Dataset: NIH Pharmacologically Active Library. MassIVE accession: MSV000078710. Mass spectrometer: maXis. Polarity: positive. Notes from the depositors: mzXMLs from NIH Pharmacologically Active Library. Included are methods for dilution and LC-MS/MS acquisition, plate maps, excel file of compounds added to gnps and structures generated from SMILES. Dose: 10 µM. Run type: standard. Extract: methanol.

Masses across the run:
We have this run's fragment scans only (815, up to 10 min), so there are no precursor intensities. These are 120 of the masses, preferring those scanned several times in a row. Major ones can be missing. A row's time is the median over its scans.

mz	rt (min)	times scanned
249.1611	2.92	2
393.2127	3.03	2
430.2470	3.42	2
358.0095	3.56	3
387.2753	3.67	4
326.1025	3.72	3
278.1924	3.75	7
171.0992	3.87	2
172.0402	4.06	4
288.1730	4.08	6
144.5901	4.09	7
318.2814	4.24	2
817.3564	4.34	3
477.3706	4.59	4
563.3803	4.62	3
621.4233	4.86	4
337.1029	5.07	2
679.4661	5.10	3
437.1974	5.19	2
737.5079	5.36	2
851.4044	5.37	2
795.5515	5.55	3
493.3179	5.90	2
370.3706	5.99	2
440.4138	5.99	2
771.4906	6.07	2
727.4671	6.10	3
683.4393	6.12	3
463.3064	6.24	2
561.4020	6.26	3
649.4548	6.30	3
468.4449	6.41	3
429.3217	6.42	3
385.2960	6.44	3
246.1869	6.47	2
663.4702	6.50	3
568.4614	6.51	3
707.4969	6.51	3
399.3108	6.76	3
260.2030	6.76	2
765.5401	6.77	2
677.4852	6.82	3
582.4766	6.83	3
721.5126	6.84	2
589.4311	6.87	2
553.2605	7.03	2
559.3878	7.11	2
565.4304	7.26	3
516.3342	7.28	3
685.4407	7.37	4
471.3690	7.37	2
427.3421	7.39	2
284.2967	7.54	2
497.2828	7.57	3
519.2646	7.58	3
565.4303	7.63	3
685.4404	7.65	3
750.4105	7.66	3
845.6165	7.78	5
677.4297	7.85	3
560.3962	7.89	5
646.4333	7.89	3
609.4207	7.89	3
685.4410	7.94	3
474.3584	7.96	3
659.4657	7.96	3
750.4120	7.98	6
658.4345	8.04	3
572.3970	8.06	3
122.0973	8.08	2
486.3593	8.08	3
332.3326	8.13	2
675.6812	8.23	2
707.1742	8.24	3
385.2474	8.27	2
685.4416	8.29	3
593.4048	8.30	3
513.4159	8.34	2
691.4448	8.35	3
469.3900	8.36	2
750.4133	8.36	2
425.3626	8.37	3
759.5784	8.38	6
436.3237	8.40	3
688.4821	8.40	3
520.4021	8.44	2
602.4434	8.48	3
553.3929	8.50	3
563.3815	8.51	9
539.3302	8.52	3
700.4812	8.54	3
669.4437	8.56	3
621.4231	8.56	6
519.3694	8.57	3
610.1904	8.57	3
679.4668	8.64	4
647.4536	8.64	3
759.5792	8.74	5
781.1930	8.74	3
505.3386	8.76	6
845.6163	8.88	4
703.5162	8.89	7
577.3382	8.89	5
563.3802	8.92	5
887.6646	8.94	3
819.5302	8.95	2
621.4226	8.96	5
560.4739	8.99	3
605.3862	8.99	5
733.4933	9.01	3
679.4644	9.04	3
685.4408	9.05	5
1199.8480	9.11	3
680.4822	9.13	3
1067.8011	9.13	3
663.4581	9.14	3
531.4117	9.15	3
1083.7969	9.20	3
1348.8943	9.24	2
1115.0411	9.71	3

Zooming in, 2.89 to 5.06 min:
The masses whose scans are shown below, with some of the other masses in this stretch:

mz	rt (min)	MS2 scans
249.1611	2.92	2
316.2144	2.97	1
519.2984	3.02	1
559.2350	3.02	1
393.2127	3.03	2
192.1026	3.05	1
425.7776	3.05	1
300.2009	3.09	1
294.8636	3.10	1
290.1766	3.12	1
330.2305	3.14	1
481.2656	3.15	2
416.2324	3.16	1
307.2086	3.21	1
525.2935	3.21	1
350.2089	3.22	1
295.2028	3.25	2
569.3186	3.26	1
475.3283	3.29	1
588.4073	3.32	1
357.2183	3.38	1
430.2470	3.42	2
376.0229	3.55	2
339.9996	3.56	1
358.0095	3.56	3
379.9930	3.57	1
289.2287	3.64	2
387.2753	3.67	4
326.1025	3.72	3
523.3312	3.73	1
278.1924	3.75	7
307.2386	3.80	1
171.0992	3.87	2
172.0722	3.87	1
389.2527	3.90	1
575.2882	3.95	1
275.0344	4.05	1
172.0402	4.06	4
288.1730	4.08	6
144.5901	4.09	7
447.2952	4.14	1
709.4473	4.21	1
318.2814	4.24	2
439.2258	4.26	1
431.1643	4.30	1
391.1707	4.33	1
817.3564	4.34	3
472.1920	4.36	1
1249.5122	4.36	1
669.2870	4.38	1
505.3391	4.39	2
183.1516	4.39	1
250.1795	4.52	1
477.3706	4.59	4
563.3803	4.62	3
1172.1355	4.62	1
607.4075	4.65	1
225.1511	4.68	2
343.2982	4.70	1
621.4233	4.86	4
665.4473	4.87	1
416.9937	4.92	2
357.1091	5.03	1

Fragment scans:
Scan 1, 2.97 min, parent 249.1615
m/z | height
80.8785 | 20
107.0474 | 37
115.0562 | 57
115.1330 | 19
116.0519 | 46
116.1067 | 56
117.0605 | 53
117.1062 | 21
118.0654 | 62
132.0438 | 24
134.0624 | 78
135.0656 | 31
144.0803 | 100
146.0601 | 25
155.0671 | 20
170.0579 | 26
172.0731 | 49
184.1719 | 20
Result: Tentatively pindolol, CC(C)NCC(O)COc1cccc2[nH]ccc12 (C14H20N2O2, [M+H]+). Much of the strong signal is not assigned to this ion.

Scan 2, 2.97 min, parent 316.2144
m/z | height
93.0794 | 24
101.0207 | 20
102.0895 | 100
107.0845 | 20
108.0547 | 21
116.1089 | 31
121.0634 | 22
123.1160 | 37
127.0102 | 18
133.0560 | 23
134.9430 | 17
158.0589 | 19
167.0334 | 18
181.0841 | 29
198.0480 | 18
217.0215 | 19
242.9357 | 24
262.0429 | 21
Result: Best ion formula, uncertain: C16H30NO5+. This scan alone may not settle the call. Much of the strong signal is not assigned to this ion.

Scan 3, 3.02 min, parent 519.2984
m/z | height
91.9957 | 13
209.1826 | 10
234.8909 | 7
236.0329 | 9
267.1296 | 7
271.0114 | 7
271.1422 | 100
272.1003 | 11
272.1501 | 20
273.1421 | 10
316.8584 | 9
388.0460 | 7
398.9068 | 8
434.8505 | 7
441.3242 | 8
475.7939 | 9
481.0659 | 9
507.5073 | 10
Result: Tentatively pindolol, CC(C)NCC(O)COc1cccc2[nH]ccc12 (C14H20N2O2, [2M+Na]+). Class: Indoles and derivatives. Another ion of the same compound would help confirm this.
Peak assignments: 273.1421 C15H22NaO3+; 267.1296 C11H20N2NaO4+; 91.9957 CH2NO4+

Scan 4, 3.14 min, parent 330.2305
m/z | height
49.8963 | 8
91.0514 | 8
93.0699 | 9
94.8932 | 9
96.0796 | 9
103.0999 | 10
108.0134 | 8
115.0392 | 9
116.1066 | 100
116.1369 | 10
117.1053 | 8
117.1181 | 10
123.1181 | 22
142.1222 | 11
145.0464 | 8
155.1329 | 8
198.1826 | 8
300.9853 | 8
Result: Ion C17H32NO5+, likely [M+H]+ of C17H31NO5; structure open. This scan alone may not settle the call.
Peak assignments: 198.1826 C12H24NO+; 142.1222 C8H16NO+; 123.1181 C9H15+; 116.1066 C6H14NO+; 115.0392 C5H7O3+; 96.0796 C6H10N+; 93.0699 C7H9+

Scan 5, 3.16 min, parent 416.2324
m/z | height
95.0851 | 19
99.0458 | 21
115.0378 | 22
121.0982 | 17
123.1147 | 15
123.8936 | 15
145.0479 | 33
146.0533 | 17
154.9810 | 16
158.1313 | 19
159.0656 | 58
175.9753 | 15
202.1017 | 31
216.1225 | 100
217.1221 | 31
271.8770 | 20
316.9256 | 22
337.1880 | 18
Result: Ion C20H34NO8+, likely [M+H]+ of C20H33NO8; structure open. This scan alone may not settle the call.
Chance of each structure for C20H33NO8 [M+H]+: COC(=O)CCC(=O)OCCN1C(C)(C)CC(OC(=O)CCC(=O)O)CC1(C)C (in silico): 0.14; not listed: 0.86
Peak assignments: 217.1221 C14H17O2+; 216.1225 C10H18NO4+; 159.0656 C7H11O4+; 145.0479 C6H9O4+; 123.1147 C9H15+; 115.0378 C5H7O3+; 95.0851 C7H11+

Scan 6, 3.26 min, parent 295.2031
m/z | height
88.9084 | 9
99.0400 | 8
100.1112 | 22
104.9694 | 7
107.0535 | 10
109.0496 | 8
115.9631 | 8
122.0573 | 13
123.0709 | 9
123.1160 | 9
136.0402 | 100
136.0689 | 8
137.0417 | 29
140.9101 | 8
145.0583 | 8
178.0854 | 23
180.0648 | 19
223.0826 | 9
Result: Tentatively Propoxycaine, CCCOc1cc(N)ccc1C(=O)OCCN(CC)CC (C16H26N2O3, [M+H]+). Class: Benzene and substituted derivatives.
Chance of each structure for C16H26N2O3 [M+H]+: Propoxycaine, CCCOc1cc(N)ccc1C(=O)OCCN(CC)CC: 0.56; Proparacaine, CCCOc1ccc(C(=O)OCCN(CC)CC)cc1N: 0.33; not listed: 0.11
Peak assignments: 180.0648 C9H10NO3+; 178.0854 C10H12NO2+; 136.0402 C7H6NO2+; 123.1160 C9H15+; 100.1112 C6H14N+

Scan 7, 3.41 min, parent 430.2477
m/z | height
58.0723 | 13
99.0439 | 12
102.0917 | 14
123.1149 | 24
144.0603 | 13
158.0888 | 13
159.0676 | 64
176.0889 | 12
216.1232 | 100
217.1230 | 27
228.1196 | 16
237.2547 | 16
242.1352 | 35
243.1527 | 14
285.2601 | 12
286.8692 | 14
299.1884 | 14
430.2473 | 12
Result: [M+H]+ of C21H35NO8, probably COC(=O)CCC(=O)OCCN1C(C)(C)CC(OC(=O)CCC(=O)OC)CC1(C)C. This scan alone may not settle the call.
Chance of each structure for C21H35NO8 [M+H]+: COC(=O)CCC(=O)OCCN1C(C)(C)CC(OC(=O)CCC(=O)OC)CC1(C)C: 0.71; not listed: 0.29
Peak assignments: 430.2473 C21H36NO8+ (precursor); 242.1352 C12H20NO4+; 237.2547 C17H33+; 228.1196 C11H18NO4+; 217.1230 C14H17O2+; 216.1232 C10H18NO4+; 123.1149 C9H15+; 102.0917 C5H12NO+; 99.0439 C5H7O2+

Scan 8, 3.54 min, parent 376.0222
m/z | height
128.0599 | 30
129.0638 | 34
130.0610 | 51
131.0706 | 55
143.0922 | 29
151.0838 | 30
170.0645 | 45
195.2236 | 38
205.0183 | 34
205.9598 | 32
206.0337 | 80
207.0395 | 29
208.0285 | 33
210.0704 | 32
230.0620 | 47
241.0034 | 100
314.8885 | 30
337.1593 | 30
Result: Best ion formula, uncertain: C12H17Cl2FNO5S+. Another ion of the same compound would help confirm this.
Peak assignments: 131.0706 C6H11O3+

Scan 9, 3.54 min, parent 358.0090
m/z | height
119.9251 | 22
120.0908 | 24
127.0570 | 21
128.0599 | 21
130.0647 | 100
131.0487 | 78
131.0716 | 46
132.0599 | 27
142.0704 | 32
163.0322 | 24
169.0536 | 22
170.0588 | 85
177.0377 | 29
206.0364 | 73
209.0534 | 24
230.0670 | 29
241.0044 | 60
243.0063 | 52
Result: [M+H]+ of C12H14Cl2FNO4S, probably Florfenicol, CS(=O)(=O)c1ccc(C(O)C(CF)NC(=O)C(Cl)Cl)cc1. Class: Benzene and substituted derivatives.
Chance of each structure for C12H14Cl2FNO4S [M+H]+: Florfenicol, CS(=O)(=O)c1ccc(C(O)C(CF)NC(=O)C(Cl)Cl)cc1: 0.79; not listed: 0.21
Peak assignments: 209.0534 C9H15ClFS+; 206.0364 C8H10ClFNO2+; 131.0716 C6H11O3+; 127.0570 C7H11S+

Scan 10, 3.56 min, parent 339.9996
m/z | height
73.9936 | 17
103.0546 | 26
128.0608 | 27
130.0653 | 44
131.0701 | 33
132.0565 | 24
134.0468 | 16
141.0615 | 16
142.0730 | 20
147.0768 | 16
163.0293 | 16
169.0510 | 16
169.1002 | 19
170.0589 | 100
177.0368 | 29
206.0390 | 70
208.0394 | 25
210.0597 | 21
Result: Tentatively Florfenicol, CS(=O)(=O)c1ccc(C(O)C(CF)NC(=O)C(Cl)Cl)cc1 (C12H14Cl2FNO4S, [M+H-H2O]+).
Chance of each structure: Florfenicol, CS(=O)(=O)c1ccc(C(O)C(CF)NC(=O)C(Cl)Cl)cc1 as [M+H-H2O]+: 0.62; CS(=O)(=O)c1ccc(C=C(CF)NC(=O)C(Cl)Cl)cc1 as [M+H]+ (in silico): 0.03; not listed: 0.35
Peak assignments: 208.0394 C10H7FNO3+; 132.0565 C6H11ClN+; 131.0701 C6H11O3+

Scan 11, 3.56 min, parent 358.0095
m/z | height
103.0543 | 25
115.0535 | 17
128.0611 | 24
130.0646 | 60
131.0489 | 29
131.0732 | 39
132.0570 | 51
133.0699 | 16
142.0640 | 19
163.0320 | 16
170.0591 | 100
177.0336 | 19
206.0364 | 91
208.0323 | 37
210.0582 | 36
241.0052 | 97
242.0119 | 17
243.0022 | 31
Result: Best structure, with high confidence: Florfenicol, CS(=O)(=O)c1ccc(C(O)C(CF)NC(=O)C(Cl)Cl)cc1 (C12H14Cl2FNO4S, [M+H]+). Class: Benzene and substituted derivatives.
Chance of each structure for C12H14Cl2FNO4S [M+H]+: Florfenicol, CS(=O)(=O)c1ccc(C(O)C(CF)NC(=O)C(Cl)Cl)cc1: 1.00; not listed: 0.00
Peak assignments: 208.0323 C11H8ClFN+; 206.0364 C8H10ClFNO2+; 177.0336 C10H6FO2+; 132.0570 C6H11ClN+

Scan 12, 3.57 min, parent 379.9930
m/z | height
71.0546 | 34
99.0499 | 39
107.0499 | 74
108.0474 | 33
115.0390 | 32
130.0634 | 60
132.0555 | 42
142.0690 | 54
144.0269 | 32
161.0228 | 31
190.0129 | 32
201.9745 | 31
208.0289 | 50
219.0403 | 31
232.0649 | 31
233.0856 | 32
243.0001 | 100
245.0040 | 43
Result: Comes out with scan 9, and together they fit one molecule, C12H14Cl2FNO4S, as [M+H]+ there and [M+Na]+ here. [M+Na]+ of C12H14Cl2FNO4S, probably Florfenicol, CS(=O)(=O)c1ccc(C(O)C(CF)NC(=O)C(Cl)Cl)cc1. Another ion of the same compound would help confirm this.
Peak assignments: 232.0649 C9H14NO4S+; 142.0690 C7H12NS+; 132.0555 C6H11ClN+; 115.0390 C5H7O3+; 108.0474 C3H10NOS+

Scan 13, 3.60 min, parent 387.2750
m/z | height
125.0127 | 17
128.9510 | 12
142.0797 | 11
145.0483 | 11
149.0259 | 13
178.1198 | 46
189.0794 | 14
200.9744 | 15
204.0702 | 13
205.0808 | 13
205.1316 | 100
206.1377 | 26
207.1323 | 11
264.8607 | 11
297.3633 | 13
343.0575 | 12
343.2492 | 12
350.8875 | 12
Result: Best ion formula, uncertain: C20H36N4NaO2+. This scan alone may not settle the call.

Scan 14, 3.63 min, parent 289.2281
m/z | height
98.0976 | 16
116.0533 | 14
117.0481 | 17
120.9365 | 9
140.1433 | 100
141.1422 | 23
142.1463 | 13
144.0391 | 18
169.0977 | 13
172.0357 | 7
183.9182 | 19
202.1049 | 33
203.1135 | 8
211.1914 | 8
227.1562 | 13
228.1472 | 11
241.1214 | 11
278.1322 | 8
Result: Tentatively Bupivacaine, CCCCN1CCCCC1C(=O)Nc1c(C)cccc1C (C18H28N2O, [M+H]+). Much of the strong signal is not assigned to this ion.

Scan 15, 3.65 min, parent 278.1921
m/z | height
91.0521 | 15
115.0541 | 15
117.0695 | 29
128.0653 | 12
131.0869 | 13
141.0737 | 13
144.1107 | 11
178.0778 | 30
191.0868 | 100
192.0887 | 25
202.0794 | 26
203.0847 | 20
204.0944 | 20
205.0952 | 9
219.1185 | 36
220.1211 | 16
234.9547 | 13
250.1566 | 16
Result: The ion is C20H24N+.
Peak assignments: 250.1566 C18H20N+; 219.1185 C17H15+; 191.0868 C15H11+; 131.0869 C10H11+; 117.0695 C9H9+; 115.0541 C9H7+; 91.0521 C7H7+

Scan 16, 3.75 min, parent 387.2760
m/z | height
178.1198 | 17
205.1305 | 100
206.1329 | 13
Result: The ion is C20H36N4NaO2+.
Peak assignments: 178.1198 C9H17NNaO+

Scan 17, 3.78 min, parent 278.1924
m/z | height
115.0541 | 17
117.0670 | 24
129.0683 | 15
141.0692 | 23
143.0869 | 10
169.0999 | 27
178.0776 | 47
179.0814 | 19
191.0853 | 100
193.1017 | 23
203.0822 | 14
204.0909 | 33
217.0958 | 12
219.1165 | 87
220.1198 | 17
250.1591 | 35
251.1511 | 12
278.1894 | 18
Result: The ion is C20H24N+.
Peak assignments: 278.1894 C20H24N+ (precursor); 250.1591 C18H20N+; 219.1165 C17H15+; 193.1017 C15H13+; 191.0853 C15H11+; 169.0999 C13H13+; 143.0869 C11H11+; 141.0692 C11H9+; 129.0683 C10H9+; 115.0541 C9H7+

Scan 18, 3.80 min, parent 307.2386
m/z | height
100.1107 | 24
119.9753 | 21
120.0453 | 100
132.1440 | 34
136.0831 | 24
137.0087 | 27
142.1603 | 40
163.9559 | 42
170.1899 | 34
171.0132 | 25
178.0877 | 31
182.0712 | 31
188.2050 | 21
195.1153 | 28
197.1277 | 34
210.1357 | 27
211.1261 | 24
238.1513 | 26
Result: [M+H]+ of C18H30N2O2, probably butacaine, CCCCN(CCCC)CCCOC(=O)c1ccc(N)cc1. Much of the strong signal is not assigned to this ion.

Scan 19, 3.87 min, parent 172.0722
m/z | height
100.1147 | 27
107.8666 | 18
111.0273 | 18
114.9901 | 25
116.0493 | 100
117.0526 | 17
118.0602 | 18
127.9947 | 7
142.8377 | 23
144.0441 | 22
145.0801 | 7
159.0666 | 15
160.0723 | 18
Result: Best ion formula, uncertain: C9H11NNaO+. Another ion of the same compound would help confirm this.

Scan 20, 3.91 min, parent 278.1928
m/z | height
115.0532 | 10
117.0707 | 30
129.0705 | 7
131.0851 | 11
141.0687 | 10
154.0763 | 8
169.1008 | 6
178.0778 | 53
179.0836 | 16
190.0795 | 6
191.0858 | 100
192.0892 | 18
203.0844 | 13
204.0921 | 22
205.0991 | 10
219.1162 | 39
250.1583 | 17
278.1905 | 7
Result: The ion is C20H24N+.
Peak assignments: 278.1905 C20H24N+ (precursor); 250.1583 C18H20N+; 219.1162 C17H15+; 205.0991 C16H13+; 191.0858 C15H11+; 169.1008 C13H13+; 141.0687 C11H9+; 131.0851 C10H11+; 129.0705 C10H9+; 117.0707 C9H9+; 115.0532 C9H7+

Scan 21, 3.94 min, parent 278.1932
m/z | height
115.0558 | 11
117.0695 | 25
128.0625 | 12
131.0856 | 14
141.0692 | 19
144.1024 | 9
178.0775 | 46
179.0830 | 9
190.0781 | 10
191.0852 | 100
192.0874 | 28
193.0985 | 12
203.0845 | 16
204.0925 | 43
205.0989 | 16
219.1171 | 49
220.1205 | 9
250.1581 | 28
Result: The ion is C20H24N+.
Peak assignments: 250.1581 C18H20N+; 219.1171 C17H15+; 205.0989 C16H13+; 193.0985 C15H13+; 191.0852 C15H11+; 141.0692 C11H9+; 131.0856 C10H11+; 117.0695 C9H9+; 115.0558 C9H7+

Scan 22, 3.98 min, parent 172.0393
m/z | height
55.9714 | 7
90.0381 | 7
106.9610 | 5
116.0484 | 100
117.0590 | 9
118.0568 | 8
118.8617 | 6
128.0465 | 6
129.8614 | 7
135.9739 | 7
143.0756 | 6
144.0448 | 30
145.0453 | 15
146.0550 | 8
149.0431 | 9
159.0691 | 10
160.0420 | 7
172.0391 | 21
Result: Best ion formula, uncertain: C10H6NO2+. This spectrum alone may not be enough to confirm it.
Peak assignments: 172.0391 C10H6NO2+ (precursor); 144.0448 C9H6NO+; 116.0484 C8H6N+

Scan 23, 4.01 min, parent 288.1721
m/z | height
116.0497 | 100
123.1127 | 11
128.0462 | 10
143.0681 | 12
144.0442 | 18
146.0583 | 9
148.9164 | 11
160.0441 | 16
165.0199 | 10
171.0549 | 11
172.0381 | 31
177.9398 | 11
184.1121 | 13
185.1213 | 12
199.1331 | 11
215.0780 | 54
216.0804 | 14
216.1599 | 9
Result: Best ion formula, uncertain: C16H22N3O2+.
Chance of each structure for C16H21N3O2 [M+H]+: N-[2-(diethylamino)ethyl]-2-oxo-1H-quinoline-4-carboxamide, CCN(CC)CCNC(=O)c1cc(=O)[nH]c2ccccc12: 0.48; not listed: 0.52
Peak assignments: 184.1121 C13H14N+; 172.0381 C10H6NO2+; 171.0549 C10H7N2O+; 146.0583 C9H8NO+; 144.0442 C9H6NO+; 128.0462 C4H6N3O2+; 116.0497 C8H6N+

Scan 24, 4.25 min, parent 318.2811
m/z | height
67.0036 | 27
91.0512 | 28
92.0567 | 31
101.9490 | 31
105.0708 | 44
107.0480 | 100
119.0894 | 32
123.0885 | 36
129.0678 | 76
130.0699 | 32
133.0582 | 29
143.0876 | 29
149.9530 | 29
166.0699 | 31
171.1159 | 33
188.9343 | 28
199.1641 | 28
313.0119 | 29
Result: Tentatively CC[N+](CC)(CC)CCC(O)(c1ccccc1)C1CCCCC1 (C21H36NO, [M]+). Much of the strong signal is not assigned to this ion.

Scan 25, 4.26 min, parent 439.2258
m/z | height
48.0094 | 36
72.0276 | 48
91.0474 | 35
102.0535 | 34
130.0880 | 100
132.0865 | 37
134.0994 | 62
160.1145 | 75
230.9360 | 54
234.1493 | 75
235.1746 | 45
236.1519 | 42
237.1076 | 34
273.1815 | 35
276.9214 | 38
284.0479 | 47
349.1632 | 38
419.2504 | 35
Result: The ion is C25H31N2O5+. Much of the strong signal is not assigned to this ion.

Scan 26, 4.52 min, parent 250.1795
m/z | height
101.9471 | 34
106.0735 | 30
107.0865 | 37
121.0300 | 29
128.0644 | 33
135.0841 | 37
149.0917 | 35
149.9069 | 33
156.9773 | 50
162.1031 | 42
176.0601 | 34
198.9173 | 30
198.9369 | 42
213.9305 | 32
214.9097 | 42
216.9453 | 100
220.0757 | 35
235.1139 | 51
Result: Best ion formula, uncertain: C15H24NO2+. Much of the strong signal is not assigned to this ion.

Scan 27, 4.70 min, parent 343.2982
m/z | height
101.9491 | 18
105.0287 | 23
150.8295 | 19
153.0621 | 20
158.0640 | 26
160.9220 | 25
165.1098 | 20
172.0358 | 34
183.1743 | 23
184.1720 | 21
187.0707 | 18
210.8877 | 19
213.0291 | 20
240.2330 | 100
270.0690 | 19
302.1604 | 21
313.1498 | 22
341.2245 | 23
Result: Best ion formula, uncertain: C19H39N2O3+. Much of the strong signal is not assigned to this ion.

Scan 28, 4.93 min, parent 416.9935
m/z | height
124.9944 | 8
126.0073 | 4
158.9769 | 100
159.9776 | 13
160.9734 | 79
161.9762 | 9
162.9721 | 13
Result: Reads as inorganic or metal-containing ion.

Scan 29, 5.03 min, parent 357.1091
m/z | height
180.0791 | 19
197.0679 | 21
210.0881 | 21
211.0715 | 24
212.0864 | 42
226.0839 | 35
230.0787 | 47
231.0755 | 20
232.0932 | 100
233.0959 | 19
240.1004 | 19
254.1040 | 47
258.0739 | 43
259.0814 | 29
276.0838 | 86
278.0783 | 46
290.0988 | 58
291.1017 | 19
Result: Tentatively Bay K8644, COC(=O)C1=C(C)NC(C)=C([N+](=O)[O-])C1c1ccccc1C(F)(F)F (C16H15F3N2O4, [M+H]+). Class: Benzene and substituted derivatives.
Chance of each structure for C16H15F3N2O4 [M+H]+: Bay K8644, COC(=O)C1=C(C)NC(C)=C([N+](=O)[O-])C1c1ccccc1C(F)(F)F: 0.54; not listed: 0.46
Peak assignments: 180.0791 C13H10N+

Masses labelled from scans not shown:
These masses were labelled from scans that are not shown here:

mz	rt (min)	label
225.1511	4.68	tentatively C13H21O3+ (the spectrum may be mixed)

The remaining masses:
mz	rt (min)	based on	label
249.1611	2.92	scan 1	tentatively pindolol, C14H20N2O2 [M+H]+ (the spectrum may be mixed)
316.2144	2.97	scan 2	tentatively C16H30NO5+ (the spectrum may be mixed)
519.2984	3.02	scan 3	tentatively pindolol, C14H20N2O2 [2M+Na]+
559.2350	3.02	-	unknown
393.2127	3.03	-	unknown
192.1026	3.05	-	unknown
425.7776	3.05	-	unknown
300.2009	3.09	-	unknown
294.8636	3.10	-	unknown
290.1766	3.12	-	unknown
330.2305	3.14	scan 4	probably C17H31NO5 [M+H]+
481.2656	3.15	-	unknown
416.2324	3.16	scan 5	probably C20H33NO8 [M+H]+
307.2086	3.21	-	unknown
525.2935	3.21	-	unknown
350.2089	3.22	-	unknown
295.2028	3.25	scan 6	tentatively Propoxycaine, C16H26N2O3 [M+H]+
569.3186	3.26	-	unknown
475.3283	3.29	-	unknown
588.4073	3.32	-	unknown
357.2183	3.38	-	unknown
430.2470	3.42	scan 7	likely COC(=O)CCC(=O)OCCN1C(C)(C)CC(OC(=O)CCC(=O)OC)CC1(C)C, C21H35NO8 [M+H]+, usually a lab contaminant
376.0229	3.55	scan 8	tentatively C12H17Cl2FNO5S+
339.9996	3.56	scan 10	tentatively Florfenicol, C12H14Cl2FNO4S [M+H-H2O]+
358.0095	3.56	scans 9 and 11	likely Florfenicol, C12H14Cl2FNO4S [M+H]+
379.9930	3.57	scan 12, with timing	probably [M+Na]+ of the molecule that gives 358.0095 (likely Florfenicol)
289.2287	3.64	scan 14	tentatively Bupivacaine, C18H28N2O [M+H]+ (the spectrum may be mixed)
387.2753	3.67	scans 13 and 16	tentatively C20H36N4NaO2+
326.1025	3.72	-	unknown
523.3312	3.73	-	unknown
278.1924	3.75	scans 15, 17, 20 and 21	C20H24N+
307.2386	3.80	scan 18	likely butacaine, C18H30N2O2 [M+H]+ (the spectrum may be mixed)
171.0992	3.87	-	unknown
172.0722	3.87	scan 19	tentatively C9H11NNaO+
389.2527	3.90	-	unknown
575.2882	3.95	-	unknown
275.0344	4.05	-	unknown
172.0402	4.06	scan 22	tentatively C10H6NO2+
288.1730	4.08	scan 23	tentatively C16H22N3O2+
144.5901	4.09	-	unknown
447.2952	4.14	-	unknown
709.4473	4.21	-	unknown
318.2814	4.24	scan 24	tentatively CC[N+](CC)(CC)CCC(O)(c1ccccc1)C1CCCCC1, C21H36NO [M]+ (the spectrum may be mixed)
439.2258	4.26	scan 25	probably C25H31N2O5+ (the spectrum may be mixed)
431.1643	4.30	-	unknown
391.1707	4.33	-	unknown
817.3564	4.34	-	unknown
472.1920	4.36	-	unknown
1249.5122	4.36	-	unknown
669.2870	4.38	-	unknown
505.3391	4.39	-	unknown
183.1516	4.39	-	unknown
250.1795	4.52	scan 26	tentatively C15H24NO2+ (the spectrum may be mixed)
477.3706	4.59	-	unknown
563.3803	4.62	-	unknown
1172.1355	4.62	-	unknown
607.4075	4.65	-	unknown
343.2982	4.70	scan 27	tentatively C19H39N2O3+ (the spectrum may be mixed)
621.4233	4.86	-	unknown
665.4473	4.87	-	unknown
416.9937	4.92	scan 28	probably an inorganic or metal-containing ion
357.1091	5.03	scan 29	tentatively Bay K8644, C16H15F3N2O4 [M+H]+

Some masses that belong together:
- At 3.56 min, 2 masses probably come from one molecule, likely Florfenicol (C12H14Cl2FNO4S): 358.0095 [M+H]+ and 379.9930 [M+Na]+.